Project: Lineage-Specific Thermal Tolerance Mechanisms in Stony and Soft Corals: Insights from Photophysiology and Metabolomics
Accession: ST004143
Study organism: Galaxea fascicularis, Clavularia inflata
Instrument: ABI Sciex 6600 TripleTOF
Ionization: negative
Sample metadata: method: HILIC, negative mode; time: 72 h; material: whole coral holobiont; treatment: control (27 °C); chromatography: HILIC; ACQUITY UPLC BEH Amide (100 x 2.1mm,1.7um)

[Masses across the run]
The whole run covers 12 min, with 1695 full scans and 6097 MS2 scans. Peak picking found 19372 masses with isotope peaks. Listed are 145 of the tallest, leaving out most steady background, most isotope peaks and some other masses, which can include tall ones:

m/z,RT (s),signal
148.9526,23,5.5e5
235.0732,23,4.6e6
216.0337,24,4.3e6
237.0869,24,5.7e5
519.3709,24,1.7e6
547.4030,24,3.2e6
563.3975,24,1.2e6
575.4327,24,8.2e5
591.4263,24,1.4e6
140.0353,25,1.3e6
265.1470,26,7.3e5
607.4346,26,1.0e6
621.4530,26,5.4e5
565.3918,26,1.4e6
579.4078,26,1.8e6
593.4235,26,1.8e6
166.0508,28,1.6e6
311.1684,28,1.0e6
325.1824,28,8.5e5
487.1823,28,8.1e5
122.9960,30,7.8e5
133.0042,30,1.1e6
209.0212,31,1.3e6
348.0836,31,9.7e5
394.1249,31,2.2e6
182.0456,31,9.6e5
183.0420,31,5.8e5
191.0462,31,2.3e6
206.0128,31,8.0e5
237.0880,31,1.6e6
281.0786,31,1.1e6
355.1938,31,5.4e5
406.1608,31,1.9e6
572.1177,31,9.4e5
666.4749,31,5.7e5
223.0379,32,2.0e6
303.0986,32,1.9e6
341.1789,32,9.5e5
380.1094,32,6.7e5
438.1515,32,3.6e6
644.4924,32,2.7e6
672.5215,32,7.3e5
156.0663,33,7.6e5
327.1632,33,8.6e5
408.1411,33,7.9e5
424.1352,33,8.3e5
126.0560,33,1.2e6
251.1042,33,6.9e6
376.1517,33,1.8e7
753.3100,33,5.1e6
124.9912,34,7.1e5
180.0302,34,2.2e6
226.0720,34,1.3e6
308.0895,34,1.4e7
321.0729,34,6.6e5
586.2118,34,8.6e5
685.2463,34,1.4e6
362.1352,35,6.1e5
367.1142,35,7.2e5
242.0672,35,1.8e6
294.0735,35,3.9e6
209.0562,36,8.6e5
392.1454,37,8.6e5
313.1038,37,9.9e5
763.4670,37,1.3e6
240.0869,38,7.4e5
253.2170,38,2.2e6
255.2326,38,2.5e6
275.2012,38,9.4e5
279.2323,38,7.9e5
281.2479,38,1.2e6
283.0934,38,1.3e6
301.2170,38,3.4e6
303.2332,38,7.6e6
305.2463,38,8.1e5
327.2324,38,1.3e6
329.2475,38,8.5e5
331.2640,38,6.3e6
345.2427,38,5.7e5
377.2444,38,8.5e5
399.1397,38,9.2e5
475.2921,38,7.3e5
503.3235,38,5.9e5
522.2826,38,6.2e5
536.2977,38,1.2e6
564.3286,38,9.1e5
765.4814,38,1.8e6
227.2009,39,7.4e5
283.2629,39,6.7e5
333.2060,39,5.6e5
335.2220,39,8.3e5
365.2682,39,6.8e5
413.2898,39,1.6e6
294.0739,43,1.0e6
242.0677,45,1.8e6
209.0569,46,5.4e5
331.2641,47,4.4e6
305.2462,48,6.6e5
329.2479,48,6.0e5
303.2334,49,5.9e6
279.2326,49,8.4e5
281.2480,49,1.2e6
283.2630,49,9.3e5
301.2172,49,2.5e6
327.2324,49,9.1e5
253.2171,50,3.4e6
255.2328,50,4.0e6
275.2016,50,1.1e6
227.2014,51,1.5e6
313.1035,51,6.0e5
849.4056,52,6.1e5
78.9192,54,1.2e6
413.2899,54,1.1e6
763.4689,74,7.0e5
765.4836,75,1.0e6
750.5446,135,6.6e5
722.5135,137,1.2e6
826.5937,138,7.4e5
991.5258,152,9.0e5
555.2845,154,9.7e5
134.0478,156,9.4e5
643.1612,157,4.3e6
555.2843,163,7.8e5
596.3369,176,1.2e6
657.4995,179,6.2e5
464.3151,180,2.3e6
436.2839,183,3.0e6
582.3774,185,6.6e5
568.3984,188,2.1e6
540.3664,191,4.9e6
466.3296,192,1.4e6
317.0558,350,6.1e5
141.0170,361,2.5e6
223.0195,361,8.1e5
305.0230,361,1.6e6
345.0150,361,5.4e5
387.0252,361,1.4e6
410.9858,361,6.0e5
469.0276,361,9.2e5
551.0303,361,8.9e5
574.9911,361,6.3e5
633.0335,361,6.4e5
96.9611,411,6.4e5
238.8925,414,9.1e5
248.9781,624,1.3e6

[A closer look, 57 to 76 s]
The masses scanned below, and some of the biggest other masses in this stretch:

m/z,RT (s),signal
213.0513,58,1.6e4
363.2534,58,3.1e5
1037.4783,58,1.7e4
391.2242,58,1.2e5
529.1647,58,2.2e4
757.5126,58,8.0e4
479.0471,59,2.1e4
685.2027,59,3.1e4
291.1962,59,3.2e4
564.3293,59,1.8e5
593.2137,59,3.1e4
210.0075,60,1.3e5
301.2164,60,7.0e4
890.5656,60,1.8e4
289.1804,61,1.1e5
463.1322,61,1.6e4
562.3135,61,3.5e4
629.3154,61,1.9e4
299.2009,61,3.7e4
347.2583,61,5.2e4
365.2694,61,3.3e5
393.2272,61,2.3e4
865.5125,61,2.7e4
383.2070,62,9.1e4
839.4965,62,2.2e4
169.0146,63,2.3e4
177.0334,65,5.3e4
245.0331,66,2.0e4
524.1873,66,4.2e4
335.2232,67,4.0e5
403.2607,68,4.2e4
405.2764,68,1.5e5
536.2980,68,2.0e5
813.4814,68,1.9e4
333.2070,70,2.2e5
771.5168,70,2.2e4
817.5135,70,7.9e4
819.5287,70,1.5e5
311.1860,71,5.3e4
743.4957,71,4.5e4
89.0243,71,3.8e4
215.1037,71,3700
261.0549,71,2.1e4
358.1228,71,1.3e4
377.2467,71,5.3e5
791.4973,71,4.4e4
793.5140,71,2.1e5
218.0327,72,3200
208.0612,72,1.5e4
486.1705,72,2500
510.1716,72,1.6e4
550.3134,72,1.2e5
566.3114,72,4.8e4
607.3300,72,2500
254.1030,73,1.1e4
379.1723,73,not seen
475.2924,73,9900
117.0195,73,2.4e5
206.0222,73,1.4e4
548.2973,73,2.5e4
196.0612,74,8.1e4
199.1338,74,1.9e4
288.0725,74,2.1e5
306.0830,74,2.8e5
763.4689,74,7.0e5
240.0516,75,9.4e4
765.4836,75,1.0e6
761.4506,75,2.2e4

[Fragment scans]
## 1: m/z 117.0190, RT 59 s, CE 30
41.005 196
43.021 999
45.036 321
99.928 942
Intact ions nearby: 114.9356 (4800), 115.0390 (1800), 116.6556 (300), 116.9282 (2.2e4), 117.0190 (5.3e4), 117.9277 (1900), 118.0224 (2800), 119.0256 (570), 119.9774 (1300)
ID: C4H5O4-; most likely C4H6O4 as [M-H]-. No structure assigned. Estimated probability 0.99.
Ranked candidates for C4H6O4 [M-H]-:
  0.36 2-ethoxy-2-oxoacetic acid, CCOC(=O)C(=O)O
  0.64 other
Annotated peaks:
  41.005 C2HO- (C2H4O3 lost)
  43.021 C2H3O- (C2H2O3 lost)
  45.036 C2H5O- (C2O3 lost)

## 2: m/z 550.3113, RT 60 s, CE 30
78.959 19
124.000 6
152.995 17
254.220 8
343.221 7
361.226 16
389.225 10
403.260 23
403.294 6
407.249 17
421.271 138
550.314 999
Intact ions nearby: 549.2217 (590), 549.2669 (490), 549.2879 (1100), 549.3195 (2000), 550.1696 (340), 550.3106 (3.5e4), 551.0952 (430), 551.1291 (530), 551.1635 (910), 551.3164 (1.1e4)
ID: Ion formula probably C26H49NO9P-. Estimated probability 0.51.
Annotated peaks:
  78.959 O3P-
  152.995 C3H6O5P-
  389.225 C23H34O3P-
  403.260 C21H40O5P- (C5H9NO4 lost)
  421.271 C21H42O6P- (C5H7NO3 lost)
  550.314 C26H49NO9P- (precursor)

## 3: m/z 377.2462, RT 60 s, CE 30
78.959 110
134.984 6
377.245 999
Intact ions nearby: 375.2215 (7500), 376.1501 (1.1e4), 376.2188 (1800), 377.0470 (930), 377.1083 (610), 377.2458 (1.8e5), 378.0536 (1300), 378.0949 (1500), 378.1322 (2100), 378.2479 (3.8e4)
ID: C19H38O5P-; most likely C19H39O5P as [M-H]-. No structure assigned. Estimated probability 0.97.
Ranked candidates for C19H39O5P [M-H]-:
  0.12 CCCCCCCCCCCCCCCCOCC1COP(=O)(O)O1
  0.88 other
Annotated peaks:
  78.959 O3P-
  134.984 C3H4O4P-
  377.245 C19H38O5P- (precursor)

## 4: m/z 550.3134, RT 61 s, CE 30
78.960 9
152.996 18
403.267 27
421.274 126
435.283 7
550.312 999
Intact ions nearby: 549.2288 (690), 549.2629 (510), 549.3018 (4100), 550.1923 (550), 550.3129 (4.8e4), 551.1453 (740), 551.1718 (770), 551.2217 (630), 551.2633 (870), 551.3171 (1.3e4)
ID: A weak lead: PS O-20:1, C26H50NO9P, [M-H]-. Estimated probability 0.50.
Annotated peaks:
  78.960 O3P-
  152.996 C3H6O5P-
  421.274 C21H42O6P- (C5H7NO3 lost)
  550.312 C26H49NO9P- (precursor)

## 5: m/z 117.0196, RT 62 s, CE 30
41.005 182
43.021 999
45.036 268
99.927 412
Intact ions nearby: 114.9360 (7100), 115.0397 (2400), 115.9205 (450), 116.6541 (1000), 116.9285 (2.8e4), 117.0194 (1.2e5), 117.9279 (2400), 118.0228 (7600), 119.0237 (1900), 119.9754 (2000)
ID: C4H5O4-; most likely C4H6O4 as [M-H]-. No structure assigned. Estimated probability 0.99.
Ranked candidates for C4H6O4 [M-H]-:
  0.36 2-ethoxy-2-oxoacetic acid, CCOC(=O)C(=O)O
  0.64 other
Annotated peaks:
  41.005 C2HO- (C2H4O3 lost)
  43.021 C2H3O- (C2H2O3 lost)
  45.036 C2H5O- (C2O3 lost)

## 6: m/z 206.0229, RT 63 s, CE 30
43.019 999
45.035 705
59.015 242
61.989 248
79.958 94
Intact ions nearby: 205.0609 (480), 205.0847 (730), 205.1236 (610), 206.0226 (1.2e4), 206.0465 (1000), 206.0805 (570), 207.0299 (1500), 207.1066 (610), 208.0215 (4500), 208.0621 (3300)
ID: Tentative formulas, best first: C5H8N3O4S-, score 0.57; C6H9NO5P-, score 0.32. If C5H8N3O4S-: peaks explained: 59.015 C2H3O2-, 45.035 C2H5O-, 43.019 C2H3O-. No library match.

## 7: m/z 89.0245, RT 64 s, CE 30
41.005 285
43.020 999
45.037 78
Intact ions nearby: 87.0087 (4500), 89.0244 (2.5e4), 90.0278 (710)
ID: The ion is C3H5O3-. Estimated probability 1.00. Class: Hydroxy acids and derivatives.
Annotated peaks:
  41.005 C2HO- (CH4O2 lost)
  43.020 C2H3O- (CH2O2 lost)

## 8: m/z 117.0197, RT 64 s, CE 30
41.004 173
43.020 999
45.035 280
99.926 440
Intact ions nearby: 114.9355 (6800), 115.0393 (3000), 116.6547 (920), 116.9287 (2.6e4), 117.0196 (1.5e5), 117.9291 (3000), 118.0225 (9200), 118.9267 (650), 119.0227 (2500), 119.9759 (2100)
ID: C4H5O4-; most likely C4H6O4 as [M-H]-. No structure assigned. Estimated probability 0.99.
Ranked candidates for C4H6O4 [M-H]-:
  0.36 2-ethoxy-2-oxoacetic acid, CCOC(=O)C(=O)O
  0.64 other
Annotated peaks:
  41.004 C2HO- (C2H4O3 lost)
  43.020 C2H3O- (C2H2O3 lost)
  45.035 C2H5O- (C2O3 lost)

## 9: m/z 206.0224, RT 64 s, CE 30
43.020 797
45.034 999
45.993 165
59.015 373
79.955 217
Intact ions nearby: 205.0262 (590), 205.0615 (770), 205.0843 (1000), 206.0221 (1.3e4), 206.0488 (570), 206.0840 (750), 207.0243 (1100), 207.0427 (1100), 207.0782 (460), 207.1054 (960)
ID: Ion formula probably C7H9ClNO4-. This ion alone may not settle the call. Estimated probability 0.62.
Annotated peaks:
  43.020 C2H3O- (C5H6ClNO3 lost)
  45.034 C2H5O- (C5H4ClNO3 lost)
  59.015 C2H3O2- (C5H6ClNO2 lost)

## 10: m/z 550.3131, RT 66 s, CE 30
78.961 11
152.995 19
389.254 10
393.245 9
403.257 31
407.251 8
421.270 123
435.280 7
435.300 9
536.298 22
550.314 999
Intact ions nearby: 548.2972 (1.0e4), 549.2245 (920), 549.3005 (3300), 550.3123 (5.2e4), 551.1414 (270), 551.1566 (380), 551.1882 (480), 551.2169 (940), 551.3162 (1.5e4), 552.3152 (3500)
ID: Ion formula probably C26H49NO9P-. Estimated probability 0.51.
Annotated peaks:
  78.961 O3P-
  152.995 C3H6O5P-
  421.270 C21H42O6P- (C5H7NO3 lost)
  435.280 C25H39O6-
  536.298 C25H47NO9P- (CH2 lost)
  550.314 C26H49NO9P- (precursor)

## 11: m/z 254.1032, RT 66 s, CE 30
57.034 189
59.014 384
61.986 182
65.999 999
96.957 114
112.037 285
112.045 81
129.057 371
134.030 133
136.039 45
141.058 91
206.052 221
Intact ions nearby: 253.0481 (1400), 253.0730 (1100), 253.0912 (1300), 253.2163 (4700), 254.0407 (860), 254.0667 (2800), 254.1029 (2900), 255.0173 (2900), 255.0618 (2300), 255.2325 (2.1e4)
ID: Ion formula probably C12H16NO5-. Estimated probability 0.84. The spectrum may be mixed.
Annotated peaks:
  57.034 C3H5O- (C9H11NO4 lost)
  59.014 C2H3O2- (C10H13NO3 lost)
  65.999 C3NO- (C9H16O4 lost)
  129.057 C6H9O3- (C6H7NO2 lost)
  136.039 C7H6NO2- (C5H10O3 lost)

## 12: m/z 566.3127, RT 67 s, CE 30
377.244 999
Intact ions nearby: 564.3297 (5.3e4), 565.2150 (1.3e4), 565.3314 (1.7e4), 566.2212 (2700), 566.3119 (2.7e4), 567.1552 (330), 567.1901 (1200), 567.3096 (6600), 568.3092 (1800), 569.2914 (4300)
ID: Ion formula probably C26H49NO10P-. Estimated probability 0.54.
Annotated peaks:
  377.244 C19H38O5P- (C7H11NO5 lost)

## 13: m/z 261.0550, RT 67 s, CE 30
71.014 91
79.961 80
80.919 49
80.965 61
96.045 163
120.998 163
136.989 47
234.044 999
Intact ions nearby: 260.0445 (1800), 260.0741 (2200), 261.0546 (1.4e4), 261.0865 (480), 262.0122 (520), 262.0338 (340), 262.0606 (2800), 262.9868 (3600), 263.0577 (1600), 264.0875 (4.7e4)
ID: Precursor loses HCN to 234.044. Tentative formulas, best first: C9H13N2O5S-, score 0.71. The first would be C9H14N2O5S as [M-H]-. If C9H13N2O5S-: peaks explained: 234.044 C8H12NO5S-, 96.045 C5H6NO-, 80.965 HO3S-, 71.014 C3H3O2-. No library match.

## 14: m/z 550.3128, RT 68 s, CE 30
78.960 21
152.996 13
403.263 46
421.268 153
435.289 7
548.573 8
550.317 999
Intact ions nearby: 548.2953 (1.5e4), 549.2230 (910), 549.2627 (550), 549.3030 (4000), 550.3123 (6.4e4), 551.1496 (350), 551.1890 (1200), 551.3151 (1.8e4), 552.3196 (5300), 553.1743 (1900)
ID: Ion formula probably C26H49NO9P-.

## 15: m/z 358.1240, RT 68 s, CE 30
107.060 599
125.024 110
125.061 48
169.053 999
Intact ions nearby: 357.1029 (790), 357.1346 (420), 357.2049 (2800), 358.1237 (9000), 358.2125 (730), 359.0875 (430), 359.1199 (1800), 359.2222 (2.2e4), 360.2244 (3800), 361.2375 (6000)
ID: Tentative formulas, best first: C14H20N3O8-, score 0.48; C12H25NO9P-, score 0.18; C18H20N3O3S-, score 0.14. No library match.

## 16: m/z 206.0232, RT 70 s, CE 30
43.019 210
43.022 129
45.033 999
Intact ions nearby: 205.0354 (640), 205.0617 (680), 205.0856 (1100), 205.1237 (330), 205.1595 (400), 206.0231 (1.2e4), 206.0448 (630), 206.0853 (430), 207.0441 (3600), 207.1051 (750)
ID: By mass alone: 45.033 C2H5O-, 43.019 C2H3O-. Tentative formulas, best first: C6H9NO5P-, score 0.11. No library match.

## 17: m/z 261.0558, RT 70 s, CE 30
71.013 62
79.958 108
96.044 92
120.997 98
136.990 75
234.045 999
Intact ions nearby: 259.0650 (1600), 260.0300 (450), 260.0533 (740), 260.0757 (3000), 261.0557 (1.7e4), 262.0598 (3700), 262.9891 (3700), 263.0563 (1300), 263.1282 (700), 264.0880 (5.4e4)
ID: Precursor loses HCN to 234.045. By mass alone: 71.013 C3H3O2-. Tentative formulas, best first: C9H13N2O5S-, score 0.28. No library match.

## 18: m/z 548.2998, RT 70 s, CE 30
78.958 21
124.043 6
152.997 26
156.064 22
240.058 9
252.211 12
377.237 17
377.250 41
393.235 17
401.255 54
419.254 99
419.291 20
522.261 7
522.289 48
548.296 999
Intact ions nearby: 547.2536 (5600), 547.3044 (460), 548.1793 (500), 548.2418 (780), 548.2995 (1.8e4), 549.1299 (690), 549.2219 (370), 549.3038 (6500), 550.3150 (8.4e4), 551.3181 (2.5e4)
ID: Precursor loses C5H7NO3 to 419.254. Tentative formulas, best first: C26H47NO9P-, score 0.44. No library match.

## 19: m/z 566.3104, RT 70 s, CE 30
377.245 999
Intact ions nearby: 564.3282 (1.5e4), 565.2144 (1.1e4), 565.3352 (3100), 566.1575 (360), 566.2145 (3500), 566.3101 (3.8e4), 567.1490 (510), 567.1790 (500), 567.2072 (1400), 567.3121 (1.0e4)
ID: Ion formula probably C26H49NO10P-. Estimated probability 0.54.
Annotated peaks:
  377.245 C19H38O5P- (C7H11NO5 lost)

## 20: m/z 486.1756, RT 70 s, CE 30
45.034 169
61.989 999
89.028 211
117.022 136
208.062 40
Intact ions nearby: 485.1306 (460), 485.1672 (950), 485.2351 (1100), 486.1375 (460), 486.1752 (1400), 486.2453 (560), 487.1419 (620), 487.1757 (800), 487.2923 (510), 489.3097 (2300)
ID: By mass alone: 45.034 C2H5O-. Tentative formulas, best first: C25H28NO9-, score 0.44. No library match.

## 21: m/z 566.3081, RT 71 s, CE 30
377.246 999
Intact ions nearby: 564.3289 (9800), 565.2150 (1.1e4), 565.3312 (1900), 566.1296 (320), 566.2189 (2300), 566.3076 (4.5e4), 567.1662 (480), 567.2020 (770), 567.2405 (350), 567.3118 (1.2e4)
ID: Ion formula probably C26H49NO10P-. Estimated probability 0.54.
Annotated peaks:
  377.246 C19H38O5P- (C7H11NO5 lost)

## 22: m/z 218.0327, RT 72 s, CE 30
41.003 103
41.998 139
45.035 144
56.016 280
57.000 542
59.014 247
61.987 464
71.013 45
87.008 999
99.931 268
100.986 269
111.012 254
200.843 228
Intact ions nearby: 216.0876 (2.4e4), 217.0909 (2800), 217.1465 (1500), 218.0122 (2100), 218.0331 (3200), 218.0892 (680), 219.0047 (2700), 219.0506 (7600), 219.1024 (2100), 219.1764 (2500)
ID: Tentative formulas, best first: C6H9N3O4P-, score 0.63. If C6H9N3O4P-: fragment formulas: 56.016 C2H2NO-, 45.035 C2H5O-, 41.998 CNO-, 41.003 C2HO-. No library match.

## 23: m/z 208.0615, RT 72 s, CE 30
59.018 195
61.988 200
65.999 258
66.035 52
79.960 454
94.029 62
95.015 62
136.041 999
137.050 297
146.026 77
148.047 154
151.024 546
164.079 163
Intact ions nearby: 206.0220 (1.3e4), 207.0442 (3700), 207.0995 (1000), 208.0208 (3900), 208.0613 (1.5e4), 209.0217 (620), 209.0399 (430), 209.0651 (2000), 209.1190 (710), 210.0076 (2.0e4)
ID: Ion formula probably C10H10NO4-. A better scan would help confirm this. Estimated probability 0.72.
Annotated peaks:
  65.999 C3NO- (C7H10O3 lost)
  66.035 C4H4N- (C6H6O4 lost)
  94.029 C5H4NO- (C5H6O3 lost)
  95.015 C5H3O2- (C5H7NO2 lost)
  136.041 C7H6NO2- (C3H4O2 lost)

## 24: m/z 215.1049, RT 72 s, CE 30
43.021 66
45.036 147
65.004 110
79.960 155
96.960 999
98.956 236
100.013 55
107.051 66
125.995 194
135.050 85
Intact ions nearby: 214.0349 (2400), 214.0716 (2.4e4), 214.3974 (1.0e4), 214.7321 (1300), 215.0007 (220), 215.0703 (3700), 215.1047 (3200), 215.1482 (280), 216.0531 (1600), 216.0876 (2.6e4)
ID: Ion formula probably C12H16NaO2-. This ion alone may not settle the call. Some main peaks are unassigned, so the spectrum may be mixed. The spectrum may be mixed.

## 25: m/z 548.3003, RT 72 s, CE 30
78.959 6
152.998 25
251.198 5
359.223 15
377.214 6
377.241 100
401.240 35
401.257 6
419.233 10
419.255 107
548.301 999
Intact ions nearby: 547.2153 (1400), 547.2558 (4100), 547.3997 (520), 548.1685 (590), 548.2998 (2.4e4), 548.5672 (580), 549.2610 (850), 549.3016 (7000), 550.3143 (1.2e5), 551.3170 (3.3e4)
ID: Precursor loses C5H7NO3 to 419.255. Tentative formulas, best first: C26H47NO9P-, score 0.37. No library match.

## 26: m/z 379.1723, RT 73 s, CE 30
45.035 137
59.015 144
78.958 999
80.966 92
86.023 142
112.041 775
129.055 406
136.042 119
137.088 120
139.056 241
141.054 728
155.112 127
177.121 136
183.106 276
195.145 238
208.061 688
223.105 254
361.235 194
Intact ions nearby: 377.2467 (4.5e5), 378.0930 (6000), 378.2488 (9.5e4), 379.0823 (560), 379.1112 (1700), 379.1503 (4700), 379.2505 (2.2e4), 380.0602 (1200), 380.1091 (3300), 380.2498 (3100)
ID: By mass alone: 86.023 C3H4NO2-, 59.015 C2H3O2-, 45.035 C2H5O-. Formula: undetermined. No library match.

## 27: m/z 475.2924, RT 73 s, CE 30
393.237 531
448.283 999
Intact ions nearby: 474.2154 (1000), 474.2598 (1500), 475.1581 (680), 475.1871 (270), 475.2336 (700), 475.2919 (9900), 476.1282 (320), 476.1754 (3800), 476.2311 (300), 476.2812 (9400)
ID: Precursor loses HCN to 448.283. Tentative formulas, best first: C25H39N4O5-, score 0.14. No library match.

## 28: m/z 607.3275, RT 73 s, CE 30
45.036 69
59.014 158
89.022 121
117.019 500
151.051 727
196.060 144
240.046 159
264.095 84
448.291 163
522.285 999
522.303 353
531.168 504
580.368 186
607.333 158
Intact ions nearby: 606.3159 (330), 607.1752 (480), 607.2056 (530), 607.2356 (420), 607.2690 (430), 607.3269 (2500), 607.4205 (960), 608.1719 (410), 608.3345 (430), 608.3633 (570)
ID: By mass alone: 59.014 C2H3O2-, 45.036 C2H5O-. Formula: undetermined. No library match. The spectrum may be mixed.

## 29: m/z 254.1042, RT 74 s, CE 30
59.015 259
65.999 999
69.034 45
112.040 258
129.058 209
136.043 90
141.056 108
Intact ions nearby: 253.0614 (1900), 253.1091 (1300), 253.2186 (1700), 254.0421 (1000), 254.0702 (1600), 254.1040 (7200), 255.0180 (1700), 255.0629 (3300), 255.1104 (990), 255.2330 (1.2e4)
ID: C12H16NO5-; most likely C12H17NO5 as [M-H]-. No structure assigned. Estimated probability 0.75.
Annotated peaks:
  59.015 C2H3O2- (C10H13NO3 lost)
  65.999 C3NO- (C9H16O4 lost)
  69.034 C4H5O- (C8H11NO4 lost)
  112.040 C5H6NO2- (C7H10O3 lost)
  141.056 C7H9O3- (C5H7NO2 lost)

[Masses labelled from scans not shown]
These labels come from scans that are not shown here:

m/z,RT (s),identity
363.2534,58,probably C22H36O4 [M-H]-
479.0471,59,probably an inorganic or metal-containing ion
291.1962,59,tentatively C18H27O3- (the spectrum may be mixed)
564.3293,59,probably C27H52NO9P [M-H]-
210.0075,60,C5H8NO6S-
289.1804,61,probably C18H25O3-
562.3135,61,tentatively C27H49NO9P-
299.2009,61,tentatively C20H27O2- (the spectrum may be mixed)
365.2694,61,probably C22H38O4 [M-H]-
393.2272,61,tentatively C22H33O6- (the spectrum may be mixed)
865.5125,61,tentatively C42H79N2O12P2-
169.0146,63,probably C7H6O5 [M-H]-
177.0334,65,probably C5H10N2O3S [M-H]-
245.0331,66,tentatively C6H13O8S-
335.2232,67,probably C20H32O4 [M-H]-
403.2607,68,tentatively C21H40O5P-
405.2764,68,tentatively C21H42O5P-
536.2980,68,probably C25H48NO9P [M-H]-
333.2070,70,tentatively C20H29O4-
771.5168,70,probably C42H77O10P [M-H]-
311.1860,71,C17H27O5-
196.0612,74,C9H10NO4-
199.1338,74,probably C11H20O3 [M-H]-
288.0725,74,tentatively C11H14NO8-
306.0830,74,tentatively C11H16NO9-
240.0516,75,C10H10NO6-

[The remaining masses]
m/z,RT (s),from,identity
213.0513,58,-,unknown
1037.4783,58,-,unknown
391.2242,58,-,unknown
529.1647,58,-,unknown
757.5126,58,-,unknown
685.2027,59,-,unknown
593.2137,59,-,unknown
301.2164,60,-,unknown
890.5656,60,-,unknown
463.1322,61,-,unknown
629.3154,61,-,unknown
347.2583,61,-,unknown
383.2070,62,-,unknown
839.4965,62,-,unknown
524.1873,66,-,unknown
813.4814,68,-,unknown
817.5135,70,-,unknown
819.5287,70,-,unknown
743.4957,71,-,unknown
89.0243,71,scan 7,C3H5O3-
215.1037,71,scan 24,tentatively C12H16NaO2- (the spectrum may be mixed)
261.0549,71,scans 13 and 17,unknown
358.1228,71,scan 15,unknown
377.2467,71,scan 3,probably C19H39O5P [M-H]-
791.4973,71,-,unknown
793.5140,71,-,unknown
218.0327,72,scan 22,unknown
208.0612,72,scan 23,tentatively C10H10NO4-
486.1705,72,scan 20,unknown
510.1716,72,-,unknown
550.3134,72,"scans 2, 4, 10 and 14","tentatively PS O-20:1, C26H50NO9P [M-H]-"
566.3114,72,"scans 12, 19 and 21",tentatively C26H49NO10P-
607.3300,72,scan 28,unknown
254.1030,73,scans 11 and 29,probably C12H17NO5 [M-H]-
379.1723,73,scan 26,unknown
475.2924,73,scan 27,unknown
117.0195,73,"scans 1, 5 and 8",probably C4H6O4 [M-H]-
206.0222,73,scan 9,tentatively C7H9ClNO4-
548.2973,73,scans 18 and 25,unknown
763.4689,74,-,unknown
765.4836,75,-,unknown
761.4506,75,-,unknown